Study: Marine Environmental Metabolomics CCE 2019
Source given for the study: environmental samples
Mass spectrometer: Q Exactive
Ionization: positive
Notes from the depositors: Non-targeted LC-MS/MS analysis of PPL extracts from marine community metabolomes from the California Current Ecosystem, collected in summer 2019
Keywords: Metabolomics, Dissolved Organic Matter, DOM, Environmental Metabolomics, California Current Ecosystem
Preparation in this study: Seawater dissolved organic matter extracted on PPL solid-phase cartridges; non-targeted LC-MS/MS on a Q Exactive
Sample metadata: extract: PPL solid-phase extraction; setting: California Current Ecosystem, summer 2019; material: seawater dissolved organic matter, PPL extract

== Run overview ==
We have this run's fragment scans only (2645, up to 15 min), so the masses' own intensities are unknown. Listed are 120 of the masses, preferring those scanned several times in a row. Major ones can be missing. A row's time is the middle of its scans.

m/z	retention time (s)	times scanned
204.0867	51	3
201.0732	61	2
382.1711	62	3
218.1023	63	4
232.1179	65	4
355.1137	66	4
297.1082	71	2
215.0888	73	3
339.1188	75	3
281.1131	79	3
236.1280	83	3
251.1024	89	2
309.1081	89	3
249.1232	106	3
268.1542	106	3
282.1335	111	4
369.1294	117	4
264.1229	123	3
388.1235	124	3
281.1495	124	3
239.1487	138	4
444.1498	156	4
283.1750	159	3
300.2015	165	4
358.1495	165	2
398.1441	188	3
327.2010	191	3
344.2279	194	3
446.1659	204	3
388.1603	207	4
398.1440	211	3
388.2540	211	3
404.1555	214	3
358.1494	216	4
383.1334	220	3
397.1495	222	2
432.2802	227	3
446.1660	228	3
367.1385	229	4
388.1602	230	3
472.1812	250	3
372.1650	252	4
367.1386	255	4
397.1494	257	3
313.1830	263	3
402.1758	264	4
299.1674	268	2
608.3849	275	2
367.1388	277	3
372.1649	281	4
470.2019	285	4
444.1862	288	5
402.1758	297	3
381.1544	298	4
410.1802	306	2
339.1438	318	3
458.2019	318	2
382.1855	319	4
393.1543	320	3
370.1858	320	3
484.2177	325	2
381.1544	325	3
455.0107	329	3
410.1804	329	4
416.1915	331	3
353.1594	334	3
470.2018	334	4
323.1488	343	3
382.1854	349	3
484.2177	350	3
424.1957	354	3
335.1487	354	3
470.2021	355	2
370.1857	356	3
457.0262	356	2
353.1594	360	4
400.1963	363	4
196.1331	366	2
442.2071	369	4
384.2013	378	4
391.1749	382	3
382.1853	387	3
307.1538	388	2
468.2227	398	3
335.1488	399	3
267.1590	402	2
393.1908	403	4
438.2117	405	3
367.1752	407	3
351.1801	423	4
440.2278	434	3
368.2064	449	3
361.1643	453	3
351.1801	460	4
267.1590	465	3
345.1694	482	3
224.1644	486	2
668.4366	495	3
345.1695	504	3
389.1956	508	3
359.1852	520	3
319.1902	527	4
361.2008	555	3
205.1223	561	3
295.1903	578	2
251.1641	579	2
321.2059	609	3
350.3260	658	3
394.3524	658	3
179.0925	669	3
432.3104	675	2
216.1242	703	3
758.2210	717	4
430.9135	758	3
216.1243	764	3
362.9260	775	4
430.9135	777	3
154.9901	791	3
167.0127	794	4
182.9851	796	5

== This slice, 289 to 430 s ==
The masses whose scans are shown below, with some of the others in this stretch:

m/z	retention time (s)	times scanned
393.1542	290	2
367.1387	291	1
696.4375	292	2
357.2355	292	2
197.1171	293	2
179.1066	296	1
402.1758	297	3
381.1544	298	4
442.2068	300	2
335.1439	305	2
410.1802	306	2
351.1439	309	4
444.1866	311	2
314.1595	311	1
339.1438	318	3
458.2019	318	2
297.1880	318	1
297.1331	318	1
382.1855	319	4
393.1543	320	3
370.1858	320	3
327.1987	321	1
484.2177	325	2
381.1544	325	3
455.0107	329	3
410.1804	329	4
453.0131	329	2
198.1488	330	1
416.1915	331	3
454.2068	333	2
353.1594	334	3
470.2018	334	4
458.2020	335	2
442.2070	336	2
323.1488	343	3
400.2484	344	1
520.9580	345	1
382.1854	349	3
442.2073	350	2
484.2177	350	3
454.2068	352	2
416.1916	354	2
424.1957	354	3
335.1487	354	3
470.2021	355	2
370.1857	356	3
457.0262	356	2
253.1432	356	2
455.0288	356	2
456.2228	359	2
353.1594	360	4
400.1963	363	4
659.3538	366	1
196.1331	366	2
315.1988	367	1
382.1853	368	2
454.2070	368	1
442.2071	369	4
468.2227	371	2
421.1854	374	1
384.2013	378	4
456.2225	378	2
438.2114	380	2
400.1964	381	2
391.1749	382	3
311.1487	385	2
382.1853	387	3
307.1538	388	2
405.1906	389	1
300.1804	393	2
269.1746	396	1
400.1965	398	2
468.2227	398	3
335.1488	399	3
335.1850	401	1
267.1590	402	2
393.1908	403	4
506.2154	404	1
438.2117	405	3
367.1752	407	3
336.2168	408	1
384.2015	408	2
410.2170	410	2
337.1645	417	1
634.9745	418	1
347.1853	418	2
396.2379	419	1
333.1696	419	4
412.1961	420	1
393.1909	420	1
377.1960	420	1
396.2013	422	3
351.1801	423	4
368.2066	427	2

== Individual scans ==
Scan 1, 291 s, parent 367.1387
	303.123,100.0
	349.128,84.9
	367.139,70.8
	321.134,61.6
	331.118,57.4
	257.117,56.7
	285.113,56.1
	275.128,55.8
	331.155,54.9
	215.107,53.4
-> Ion formula C18H23O8+; adduct and structure open. Confidence 0.99.
Assigned peaks:
- 367.139 = precursor
- 349.128 = C18H21O7+
- 331.118 = C18H19O6+
- 321.134 = C17H21O6+
- 303.123 = C17H19O5+
- 285.113 = C17H17O4+
- 275.128 = C16H19O4+
- 257.117 = C16H17O3+
- 215.107 = C14H15O2+

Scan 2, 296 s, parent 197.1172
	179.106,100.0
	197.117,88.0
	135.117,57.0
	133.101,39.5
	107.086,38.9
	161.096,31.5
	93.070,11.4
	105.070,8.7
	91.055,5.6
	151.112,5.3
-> [M+H]+ of Loliolide (C11H16O3); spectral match. CC1(C)CC(O)CC2(C)OC(=O)C=C12.
Assigned peaks:
- 197.117 = precursor
- 179.106 = C11H15O2+
- 151.112 = C10H15O+
- 135.117 = C10H15+
- 107.086 = C8H11+
- 105.070 = C8H9+
- 93.070 = C7H9+
- 91.055 = C7H7+

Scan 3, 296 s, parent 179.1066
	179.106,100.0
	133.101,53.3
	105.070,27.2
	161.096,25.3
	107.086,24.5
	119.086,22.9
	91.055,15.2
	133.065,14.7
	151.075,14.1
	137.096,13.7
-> Comes out with scan 2, and the two masses fit one molecule, C11H16O3, as [M+H]+ there and [M+H-H2O]+ here. The ion is then C11H15O2+.
Assigned peaks:
- 179.106 = precursor
- 151.075 = C9H11O2+
- 137.096 = C9H13O+
- 133.065 = C9H9O+
- 119.086 = C9H11+
- 107.086 = C8H11+
- 105.070 = C8H9+
- 91.055 = C7H7+

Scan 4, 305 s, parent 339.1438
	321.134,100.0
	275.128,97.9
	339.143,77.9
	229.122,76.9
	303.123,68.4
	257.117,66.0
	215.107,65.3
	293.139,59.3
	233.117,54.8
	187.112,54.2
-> Ion formula C17H23O7+; adduct and structure open. Confidence 1.00.
Assigned peaks:
- 339.143 = precursor
- 321.134 = C17H21O6+
- 303.123 = C17H19O5+
- 293.139 = C16H21O5+
- 275.128 = C16H19O4+
- 257.117 = C16H17O3+
- 233.117 = C14H17O3+
- 229.122 = C15H17O2+
- 215.107 = C14H15O2+
- 187.112 = C13H15O+

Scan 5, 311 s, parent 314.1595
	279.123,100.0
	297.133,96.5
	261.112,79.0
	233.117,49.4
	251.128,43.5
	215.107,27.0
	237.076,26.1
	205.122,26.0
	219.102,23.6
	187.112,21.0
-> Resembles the [M+NH4]+ spectrum of Ambrosic acid (C=C(C(=O)O)C1CC2(C)C(=O)CCC23OC1CC3C, m/z 282.1700); the precursor differs by +O2. Likely C15H20O6, observed as [M+NH4]+. Treat the relationship as a lead only.
Assigned peaks:
- 297.133 = C15H21O6+
- 279.123 = C15H19O5+
- 261.112 = C15H17O4+
- 251.128 = C14H19O4+
- 233.117 = C14H17O3+
- 219.102 = C13H15O3+
- 215.107 = C14H15O2+
- 205.122 = C13H17O2+
- 187.112 = C13H15O+

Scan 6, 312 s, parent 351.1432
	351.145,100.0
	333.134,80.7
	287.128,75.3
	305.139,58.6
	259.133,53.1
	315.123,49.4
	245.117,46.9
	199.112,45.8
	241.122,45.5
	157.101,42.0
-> Ion formula C18H23O7+; adduct and structure open. Confidence 0.96.
Assigned peaks:
- 351.145 = precursor
- 333.134 = C18H21O6+
- 315.123 = C18H19O5+
- 305.139 = C17H21O5+
- 287.128 = C17H19O4+
- 259.133 = C16H19O3+
- 245.117 = C15H17O3+
- 241.122 = C16H17O2+
- 199.112 = C14H15O+

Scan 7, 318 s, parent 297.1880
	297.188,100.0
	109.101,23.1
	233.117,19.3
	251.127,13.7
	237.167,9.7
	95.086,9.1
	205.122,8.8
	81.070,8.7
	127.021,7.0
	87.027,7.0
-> Neutral losses: C2H4O2 to 237.167. Fragments with one fitting formula: 109.101 C8H13+, 95.086 C7H11+, 81.070 C6H9+. No confident formula. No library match.

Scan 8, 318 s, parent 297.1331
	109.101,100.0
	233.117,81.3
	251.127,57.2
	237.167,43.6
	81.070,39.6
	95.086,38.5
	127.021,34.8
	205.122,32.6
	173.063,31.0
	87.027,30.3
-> C15H21O6+; most likely C15H20O6 as [M+H]+. No structure assigned. Confidence 0.89.
Assigned peaks:
- 233.117 = C14H17O3+
- 205.122 = C13H17O2+
- 109.101 = C8H13+
- 95.086 = C7H11+
- 81.070 = C6H9+

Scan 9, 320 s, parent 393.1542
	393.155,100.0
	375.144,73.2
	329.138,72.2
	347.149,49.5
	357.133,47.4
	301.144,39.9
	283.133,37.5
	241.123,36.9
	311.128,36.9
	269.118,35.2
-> Ion formula C20H25O8+; adduct and structure open. Confidence 1.00.
Assigned peaks:
- 393.155 = precursor
- 375.144 = C20H23O7+
- 357.133 = C20H21O6+
- 347.149 = C19H23O6+
- 329.138 = C19H21O5+
- 311.128 = C19H19O4+
- 301.144 = C18H21O4+
- 283.133 = C18H19O3+
- 269.118 = C17H17O3+
- 241.123 = C16H17O2+

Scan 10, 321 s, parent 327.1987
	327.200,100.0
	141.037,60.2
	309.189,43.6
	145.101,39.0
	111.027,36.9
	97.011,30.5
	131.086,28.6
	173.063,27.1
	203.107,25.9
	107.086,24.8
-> Ion formula C18H31O3S+; adduct and structure open. A better scan would help confirm this. Confidence 0.93.
Assigned peaks:
- 327.200 = precursor
- 309.189 = C18H29O2S+
- 173.063 = C8H13O2S+
- 141.037 = C7H9OS+
- 131.086 = C10H11+
- 111.027 = C6H7S+
- 107.086 = C8H11+
- 97.011 = C5H5S+

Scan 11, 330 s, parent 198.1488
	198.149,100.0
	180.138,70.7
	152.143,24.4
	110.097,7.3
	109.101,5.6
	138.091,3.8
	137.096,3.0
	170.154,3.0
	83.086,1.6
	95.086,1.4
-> Ion formula C11H20NO2+; adduct and structure open. Confidence 1.00.
Assigned peaks:
- 198.149 = precursor
- 180.138 = C11H18NO+
- 170.154 = C10H20NO+
- 152.143 = C10H18N+
- 138.091 = C8H12NO+
- 137.096 = C9H13O+
- 110.097 = C7H12N+
- 109.101 = C8H13+

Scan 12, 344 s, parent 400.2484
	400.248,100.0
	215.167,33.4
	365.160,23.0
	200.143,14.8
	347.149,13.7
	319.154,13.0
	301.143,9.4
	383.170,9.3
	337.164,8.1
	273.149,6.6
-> Ion formula probably C24H34NO4+. Confidence 0.90.
Assigned peaks:
- 400.248 = precursor
- 301.143 = C18H21O4+
- 273.149 = C17H21O3+
- 215.167 = C15H21N+•
- 200.143 = C14H18N+

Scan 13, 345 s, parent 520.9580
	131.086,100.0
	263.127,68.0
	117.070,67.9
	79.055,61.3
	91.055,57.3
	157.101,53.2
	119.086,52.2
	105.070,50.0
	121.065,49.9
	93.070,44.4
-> Fragments with one fitting formula: 131.086 C10H11+, 121.065 C8H9O+, 119.086 C9H11+, 117.070 C9H9+, 105.070 C8H9+, 93.070 C7H9+, 91.055 C7H7+, 79.055 C6H7+. Commonly read as 91.055 (benzyl or tropylium), though other structures fit. No confident formula. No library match.

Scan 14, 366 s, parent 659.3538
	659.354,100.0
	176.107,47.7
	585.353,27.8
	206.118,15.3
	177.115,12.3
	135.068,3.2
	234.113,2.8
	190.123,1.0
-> Candidate ion formulas, none certain: C35H51N2O10+, score 0.31. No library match.

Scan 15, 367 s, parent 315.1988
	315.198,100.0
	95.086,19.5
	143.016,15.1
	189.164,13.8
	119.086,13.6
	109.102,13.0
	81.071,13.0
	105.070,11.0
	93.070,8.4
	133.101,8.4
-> Candidate ion formulas, none certain: C17H31O3S+, score 0.85. If C17H31O3S+: fragment formulas: 189.164 C14H21+, 143.016 C6H7O2S+, 119.086 C9H11+, 109.102 C8H13+, 105.070 C8H9+, 95.086 C7H11+, 93.070 C7H9+, 81.071 C6H9+. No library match.

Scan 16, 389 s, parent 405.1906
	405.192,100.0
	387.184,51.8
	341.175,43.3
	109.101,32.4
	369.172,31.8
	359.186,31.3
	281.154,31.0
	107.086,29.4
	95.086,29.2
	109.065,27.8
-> C22H29O7+; most likely C22H28O7 as [M+H]+. No structure assigned. Confidence 0.82.
Assigned peaks:
- 405.192 = precursor
- 359.186 = C21H27O5+
- 341.175 = C21H25O4+
- 281.154 = C19H21O2+
- 109.101 = C8H13+
- 109.065 = C7H9O+
- 107.086 = C8H11+
- 95.086 = C7H11+

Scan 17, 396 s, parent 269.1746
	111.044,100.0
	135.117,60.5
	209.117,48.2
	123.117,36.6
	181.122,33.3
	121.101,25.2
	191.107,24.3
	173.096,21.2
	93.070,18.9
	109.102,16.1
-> C15H25O4+; most likely C15H24O4 as [M+H]+. No structure assigned. Confidence 0.72.
Assigned peaks:
- 209.117 = C12H17O3+
- 191.107 = C12H15O2+
- 181.122 = C11H17O2+
- 135.117 = C10H15+
- 123.117 = C9H15+
- 111.044 = C6H7O2+
- 109.102 = C8H13+
- 93.070 = C7H9+

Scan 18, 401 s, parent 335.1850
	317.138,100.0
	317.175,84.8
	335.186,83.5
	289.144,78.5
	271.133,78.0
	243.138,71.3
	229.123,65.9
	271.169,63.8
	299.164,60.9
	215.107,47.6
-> Ion formula C19H27O5+; adduct and structure open. Confidence 1.00.
Assigned peaks:
- 335.186 = precursor
- 317.175 = C19H25O4+
- 299.164 = C19H23O3+
- 289.144 = C17H21O4+
- 271.169 = C18H23O2+
- 271.133 = C17H19O3+
- 243.138 = C16H19O2+
- 229.123 = C15H17O2+
- 215.107 = C14H15O2+

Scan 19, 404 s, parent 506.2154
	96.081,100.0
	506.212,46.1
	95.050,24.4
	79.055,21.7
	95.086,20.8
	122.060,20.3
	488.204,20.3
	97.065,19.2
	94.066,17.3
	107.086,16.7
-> Fragments with one fitting formula: 122.060 C7H8NO+, 107.086 C8H11+, 97.065 C6H9O+, 96.081 C6H10N+, 95.086 C7H11+, 95.050 C6H7O+, 94.066 C6H8N+, 79.055 C6H7+. Candidate ion formulas, none certain: C27H33NNaO7+, score 0.16. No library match.

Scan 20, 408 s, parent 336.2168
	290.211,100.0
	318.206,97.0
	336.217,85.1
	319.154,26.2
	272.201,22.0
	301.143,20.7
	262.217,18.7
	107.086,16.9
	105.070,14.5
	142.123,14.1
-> Ion formula C19H30NO4+; adduct and structure open. Confidence 1.00.
Assigned peaks:
- 336.217 = precursor
- 318.206 = C19H28NO3+
- 272.201 = C18H26NO+
- 262.217 = C17H28NO+
- 142.123 = C8H16NO+
- 107.086 = C8H11+
- 105.070 = C8H9+

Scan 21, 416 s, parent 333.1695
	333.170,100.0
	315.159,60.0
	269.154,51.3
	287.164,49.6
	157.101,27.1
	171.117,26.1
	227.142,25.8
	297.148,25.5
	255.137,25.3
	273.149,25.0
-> Ion formula C19H25O5+; adduct and structure open. Confidence 1.00.
Assigned peaks:
- 333.170 = precursor
- 315.159 = C19H23O4+
- 287.164 = C18H23O3+
- 273.149 = C17H21O3+
- 269.154 = C18H21O2+
- 171.117 = C13H15+

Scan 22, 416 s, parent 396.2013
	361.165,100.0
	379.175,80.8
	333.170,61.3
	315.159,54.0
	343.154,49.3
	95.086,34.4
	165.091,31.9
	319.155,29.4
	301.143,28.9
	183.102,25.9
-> C20H30NO7+; most likely C20H26O7 as [M+NH4]+. No structure assigned. Confidence 0.95.
Assigned peaks:
- 379.175 = C20H27O7+
- 361.165 = C20H25O6+
- 343.154 = C20H23O5+
- 333.170 = C19H25O5+
- 319.155 = C18H23O5+
- 315.159 = C19H23O4+
- 301.143 = C18H21O4+
- 183.102 = C10H15O3+
- 165.091 = C10H13O2+
- 95.086 = C7H11+

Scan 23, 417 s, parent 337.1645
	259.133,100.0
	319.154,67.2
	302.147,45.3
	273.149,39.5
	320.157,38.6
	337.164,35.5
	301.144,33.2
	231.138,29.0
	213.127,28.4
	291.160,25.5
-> C18H25O6+; most likely C18H24O6 as [M+H]+. No structure assigned. Confidence 0.97.
Assigned peaks:
- 337.164 = precursor
- 319.154 = C18H23O5+
- 301.144 = C18H21O4+
- 291.160 = C17H23O4+
- 273.149 = C17H21O3+
- 259.133 = C16H19O3+
- 231.138 = C15H19O2+
- 213.127 = C15H17O+

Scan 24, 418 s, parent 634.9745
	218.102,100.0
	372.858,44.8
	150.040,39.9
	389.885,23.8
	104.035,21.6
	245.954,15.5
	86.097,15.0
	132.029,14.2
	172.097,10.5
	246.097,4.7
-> Fragments with one fitting formula: 172.097 C8H14NO3+, 104.035 C3H6NO3+, 86.097 C5H12N+. Commonly read as 86.097 (leucine or isoleucine immonium), though other structures fit. No confident formula. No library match.

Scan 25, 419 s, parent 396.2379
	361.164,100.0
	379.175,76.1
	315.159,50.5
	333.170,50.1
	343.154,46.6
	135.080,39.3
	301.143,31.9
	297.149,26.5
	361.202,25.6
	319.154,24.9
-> C21H34NO6+; most likely C21H30O6 as [M+NH4]+. No structure assigned. Confidence 0.95.
Assigned peaks:
- 361.202 = C21H29O5+
- 333.170 = C19H25O5+
- 319.154 = C18H23O5+
- 315.159 = C19H23O4+
- 301.143 = C18H21O4+
- 297.149 = C19H21O3+

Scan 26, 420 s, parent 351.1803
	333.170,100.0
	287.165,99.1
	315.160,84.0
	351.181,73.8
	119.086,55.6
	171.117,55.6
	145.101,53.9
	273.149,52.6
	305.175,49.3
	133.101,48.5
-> Ion formula C19H27O6+; adduct and structure open. Confidence 1.00.
Assigned peaks:
- 351.181 = precursor
- 333.170 = C19H25O5+
- 315.160 = C19H23O4+
- 305.175 = C18H25O4+
- 287.165 = C18H23O3+
- 273.149 = C17H21O3+
- 171.117 = C13H15+
- 119.086 = C9H11+

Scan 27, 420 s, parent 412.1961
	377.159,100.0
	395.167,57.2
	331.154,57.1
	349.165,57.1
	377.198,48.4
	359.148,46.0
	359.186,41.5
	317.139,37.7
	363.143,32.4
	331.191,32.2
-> C20H30NO8+; most likely C20H26O8 as [M+NH4]+. No structure assigned. Confidence 0.94.
Assigned peaks:
- 377.159 = C20H25O7+
- 349.165 = C19H25O6+
- 331.154 = C19H23O5+
- 317.139 = C18H21O5+

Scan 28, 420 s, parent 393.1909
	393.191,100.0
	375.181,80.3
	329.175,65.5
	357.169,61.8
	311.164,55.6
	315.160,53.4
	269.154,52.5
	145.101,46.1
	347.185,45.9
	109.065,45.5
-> C21H29O7+; most likely C21H28O7 as [M+H]+. No structure assigned. Confidence 0.86.
Assigned peaks:
- 393.191 = precursor
- 375.181 = C21H27O6+
- 347.185 = C20H27O5+
- 329.175 = C20H25O4+
- 315.160 = C19H23O4+
- 311.164 = C20H23O3+
- 269.154 = C18H21O2+
- 109.065 = C7H9O+

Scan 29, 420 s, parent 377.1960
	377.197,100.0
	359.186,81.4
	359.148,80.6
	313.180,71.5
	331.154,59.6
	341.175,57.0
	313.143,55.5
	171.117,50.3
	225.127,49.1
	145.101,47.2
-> C21H29O6+; most likely C21H28O6 as [M+H]+. No structure assigned. Confidence 0.92.
Assigned peaks:
- 377.197 = precursor
- 359.186 = C21H27O5+
- 341.175 = C21H25O4+
- 313.180 = C20H25O3+
- 225.127 = C16H17O+
- 171.117 = C13H15+

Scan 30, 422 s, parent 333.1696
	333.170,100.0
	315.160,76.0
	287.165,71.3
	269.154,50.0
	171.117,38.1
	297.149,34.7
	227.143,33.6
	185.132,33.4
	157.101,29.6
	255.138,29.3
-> Ion formula C19H25O5+; adduct and structure open. Confidence 1.00.
Assigned peaks:
- 333.170 = precursor
- 315.160 = C19H23O4+
- 297.149 = C19H21O3+
- 287.165 = C18H23O3+
- 269.154 = C18H21O2+
- 255.138 = C17H19O2+
- 227.143 = C16H19O+
- 185.132 = C14H17+
- 171.117 = C13H15+

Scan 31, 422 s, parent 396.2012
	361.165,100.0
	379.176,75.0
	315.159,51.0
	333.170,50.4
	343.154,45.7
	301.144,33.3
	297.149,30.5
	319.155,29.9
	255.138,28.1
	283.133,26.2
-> C20H30NO7+; most likely C20H26O7 as [M+NH4]+. No structure assigned. Confidence 0.97.
Assigned peaks:
- 379.176 = C20H27O7+
- 361.165 = C20H25O6+
- 343.154 = C20H23O5+
- 333.170 = C19H25O5+
- 319.155 = C18H23O5+
- 315.159 = C19H23O4+
- 301.144 = C18H21O4+
- 297.149 = C19H21O3+
- 283.133 = C18H19O3+
- 255.138 = C17H19O2+

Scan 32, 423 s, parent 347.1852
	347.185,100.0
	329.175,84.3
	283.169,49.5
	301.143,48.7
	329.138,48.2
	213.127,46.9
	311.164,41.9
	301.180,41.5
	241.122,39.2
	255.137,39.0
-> Ion formula C20H27O5+; adduct and structure open. Confidence 1.00.
Assigned peaks:
- 347.185 = precursor
- 329.175 = C20H25O4+
- 311.164 = C20H23O3+
- 301.180 = C19H25O3+
- 283.169 = C19H23O2+
- 241.122 = C16H17O2+
- 213.127 = C15H17O+

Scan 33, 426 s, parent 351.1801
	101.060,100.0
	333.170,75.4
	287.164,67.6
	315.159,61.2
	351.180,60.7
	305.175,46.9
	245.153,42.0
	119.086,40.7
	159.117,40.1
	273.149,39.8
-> Ion formula C19H27O6+; adduct and structure open. Confidence 1.00.
Assigned peaks:
- 351.180 = precursor
- 333.170 = C19H25O5+
- 315.159 = C19H23O4+
- 305.175 = C18H25O4+
- 287.164 = C18H23O3+
- 273.149 = C17H21O3+
- 119.086 = C9H11+
- 101.060 = C5H9O2+

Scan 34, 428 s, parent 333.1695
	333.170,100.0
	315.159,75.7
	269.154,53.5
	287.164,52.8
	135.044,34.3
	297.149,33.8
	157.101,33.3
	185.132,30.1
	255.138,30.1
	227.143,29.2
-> Ion formula C19H25O5+; adduct and structure open. Confidence 1.00.
Assigned peaks:
- 333.170 = precursor
- 315.159 = C19H23O4+
- 297.149 = C19H21O3+
- 287.164 = C18H23O3+
- 269.154 = C18H21O2+
- 255.138 = C17H19O2+
- 185.132 = C14H17+
- 135.044 = C8H7O2+

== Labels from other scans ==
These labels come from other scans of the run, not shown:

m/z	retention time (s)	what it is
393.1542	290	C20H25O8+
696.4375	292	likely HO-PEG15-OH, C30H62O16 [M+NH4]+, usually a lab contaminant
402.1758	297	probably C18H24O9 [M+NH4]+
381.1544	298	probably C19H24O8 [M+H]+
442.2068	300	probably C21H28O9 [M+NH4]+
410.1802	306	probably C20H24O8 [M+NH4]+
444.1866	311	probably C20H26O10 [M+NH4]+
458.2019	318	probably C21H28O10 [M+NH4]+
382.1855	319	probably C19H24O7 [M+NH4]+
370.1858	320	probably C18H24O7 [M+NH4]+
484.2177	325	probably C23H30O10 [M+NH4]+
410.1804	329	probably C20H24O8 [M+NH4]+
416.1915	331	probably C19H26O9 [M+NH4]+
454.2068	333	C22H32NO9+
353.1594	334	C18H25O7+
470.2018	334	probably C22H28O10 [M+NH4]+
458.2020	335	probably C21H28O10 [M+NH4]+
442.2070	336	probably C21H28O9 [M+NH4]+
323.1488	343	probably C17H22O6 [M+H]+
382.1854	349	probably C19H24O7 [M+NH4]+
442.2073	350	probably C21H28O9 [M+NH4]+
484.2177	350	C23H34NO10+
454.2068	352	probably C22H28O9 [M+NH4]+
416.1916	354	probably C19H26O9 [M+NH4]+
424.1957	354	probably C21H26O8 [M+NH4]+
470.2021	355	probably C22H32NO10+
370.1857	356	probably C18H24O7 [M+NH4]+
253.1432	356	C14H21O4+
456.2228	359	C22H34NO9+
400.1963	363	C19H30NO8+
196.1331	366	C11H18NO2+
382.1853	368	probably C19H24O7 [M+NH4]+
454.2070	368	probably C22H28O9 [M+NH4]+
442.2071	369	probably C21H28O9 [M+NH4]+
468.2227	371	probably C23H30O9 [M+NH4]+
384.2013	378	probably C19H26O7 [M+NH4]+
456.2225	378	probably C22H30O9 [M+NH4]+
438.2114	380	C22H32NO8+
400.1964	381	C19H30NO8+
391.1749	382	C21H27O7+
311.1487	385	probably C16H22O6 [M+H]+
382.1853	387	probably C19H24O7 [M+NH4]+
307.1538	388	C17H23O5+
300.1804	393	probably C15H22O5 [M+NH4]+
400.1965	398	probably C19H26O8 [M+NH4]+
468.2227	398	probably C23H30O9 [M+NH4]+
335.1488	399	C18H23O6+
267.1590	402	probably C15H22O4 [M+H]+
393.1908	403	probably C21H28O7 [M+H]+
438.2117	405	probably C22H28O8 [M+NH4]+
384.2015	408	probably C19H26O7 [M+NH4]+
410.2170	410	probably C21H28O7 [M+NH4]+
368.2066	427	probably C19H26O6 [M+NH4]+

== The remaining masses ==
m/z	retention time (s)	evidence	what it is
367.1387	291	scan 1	C18H23O8+
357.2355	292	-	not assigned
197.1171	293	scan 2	putatively Loliolide, C11H16O3 [M+H]+
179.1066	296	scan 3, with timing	probably [M+H-H2O]+ of the molecule that gives 197.1171 (putatively Loliolide)
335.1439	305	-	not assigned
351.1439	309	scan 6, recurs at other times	C18H23O7+ (perhaps background, or a peak's tail)
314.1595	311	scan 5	probably C15H20O6 [M+NH4]+
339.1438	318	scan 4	C17H23O7+
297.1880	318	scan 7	not assigned
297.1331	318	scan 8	probably C15H20O6 [M+H]+
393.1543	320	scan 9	C20H25O8+
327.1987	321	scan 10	probably C18H31O3S+
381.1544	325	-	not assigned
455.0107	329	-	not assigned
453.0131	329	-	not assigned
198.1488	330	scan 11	C11H20NO2+
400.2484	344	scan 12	tentatively C24H34NO4+
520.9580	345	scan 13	not assigned
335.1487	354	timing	probably [M+H-H2O]+ of the molecule that gives 370.1857 (C18H24O7)
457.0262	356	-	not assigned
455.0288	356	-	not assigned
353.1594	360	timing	probably [M+H]+ of the molecule that gives 370.1857 (C18H24O7)
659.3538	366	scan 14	not assigned
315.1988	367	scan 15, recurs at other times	not assigned (perhaps background, or a peak's tail)
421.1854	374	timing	probably [M+H-H2O]+ of the molecule that gives 456.2225 (C22H30O9)
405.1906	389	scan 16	probably C22H28O7 [M+H]+
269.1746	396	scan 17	probably C15H24O4 [M+H]+
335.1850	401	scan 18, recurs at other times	C19H27O5+ (perhaps background, or a peak's tail)
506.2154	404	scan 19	not assigned
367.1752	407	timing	probably [M+H]+ of the molecule that gives 384.2015 (C19H26O7)
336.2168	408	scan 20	C19H30NO4+
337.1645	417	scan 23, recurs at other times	probably C18H24O6 [M+H]+ (perhaps background, or a peak's tail)
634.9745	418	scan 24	not assigned
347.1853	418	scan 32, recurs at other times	C20H27O5+ (perhaps background, or a peak's tail)
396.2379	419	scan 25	probably C21H30O6 [M+NH4]+
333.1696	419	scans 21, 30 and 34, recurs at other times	C19H25O5+ (perhaps background, or a peak's tail)
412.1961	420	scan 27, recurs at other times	probably C20H26O8 [M+NH4]+ (perhaps background, or a peak's tail)
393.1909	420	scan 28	probably C21H28O7 [M+H]+
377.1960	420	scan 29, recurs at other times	probably C21H28O6 [M+H]+ (perhaps background, or a peak's tail)
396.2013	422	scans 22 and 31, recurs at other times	probably C20H26O7 [M+NH4]+ (perhaps background, or a peak's tail)
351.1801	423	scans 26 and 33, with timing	probably [M+H]+ of the molecule that gives 368.2066 (C19H26O6)

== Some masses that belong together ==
- At 293 s, 2 masses probably come from one molecule, putatively Loliolide (C11H16O3): 197.1171 [M+H]+ and 179.1066 [M+H-H2O]+.
- At 356 s, 3 masses probably come from one molecule, C18H24O7: 370.1857 [M+NH4]+, 353.1594 [M+H]+ and 335.1487 [M+H-H2O]+.
- At 378 s, 2 masses probably come from one molecule, C22H30O9: 456.2225 [M+NH4]+ and 421.1854 [M+H-H2O]+.
- At 408 s, 2 masses probably come from one molecule, C19H26O7: 384.2015 [M+NH4]+ and 367.1752 [M+H]+.
- At 427 s, 2 masses probably come from one molecule, C19H26O6: 368.2066 [M+NH4]+ and 351.1801 [M+H]+.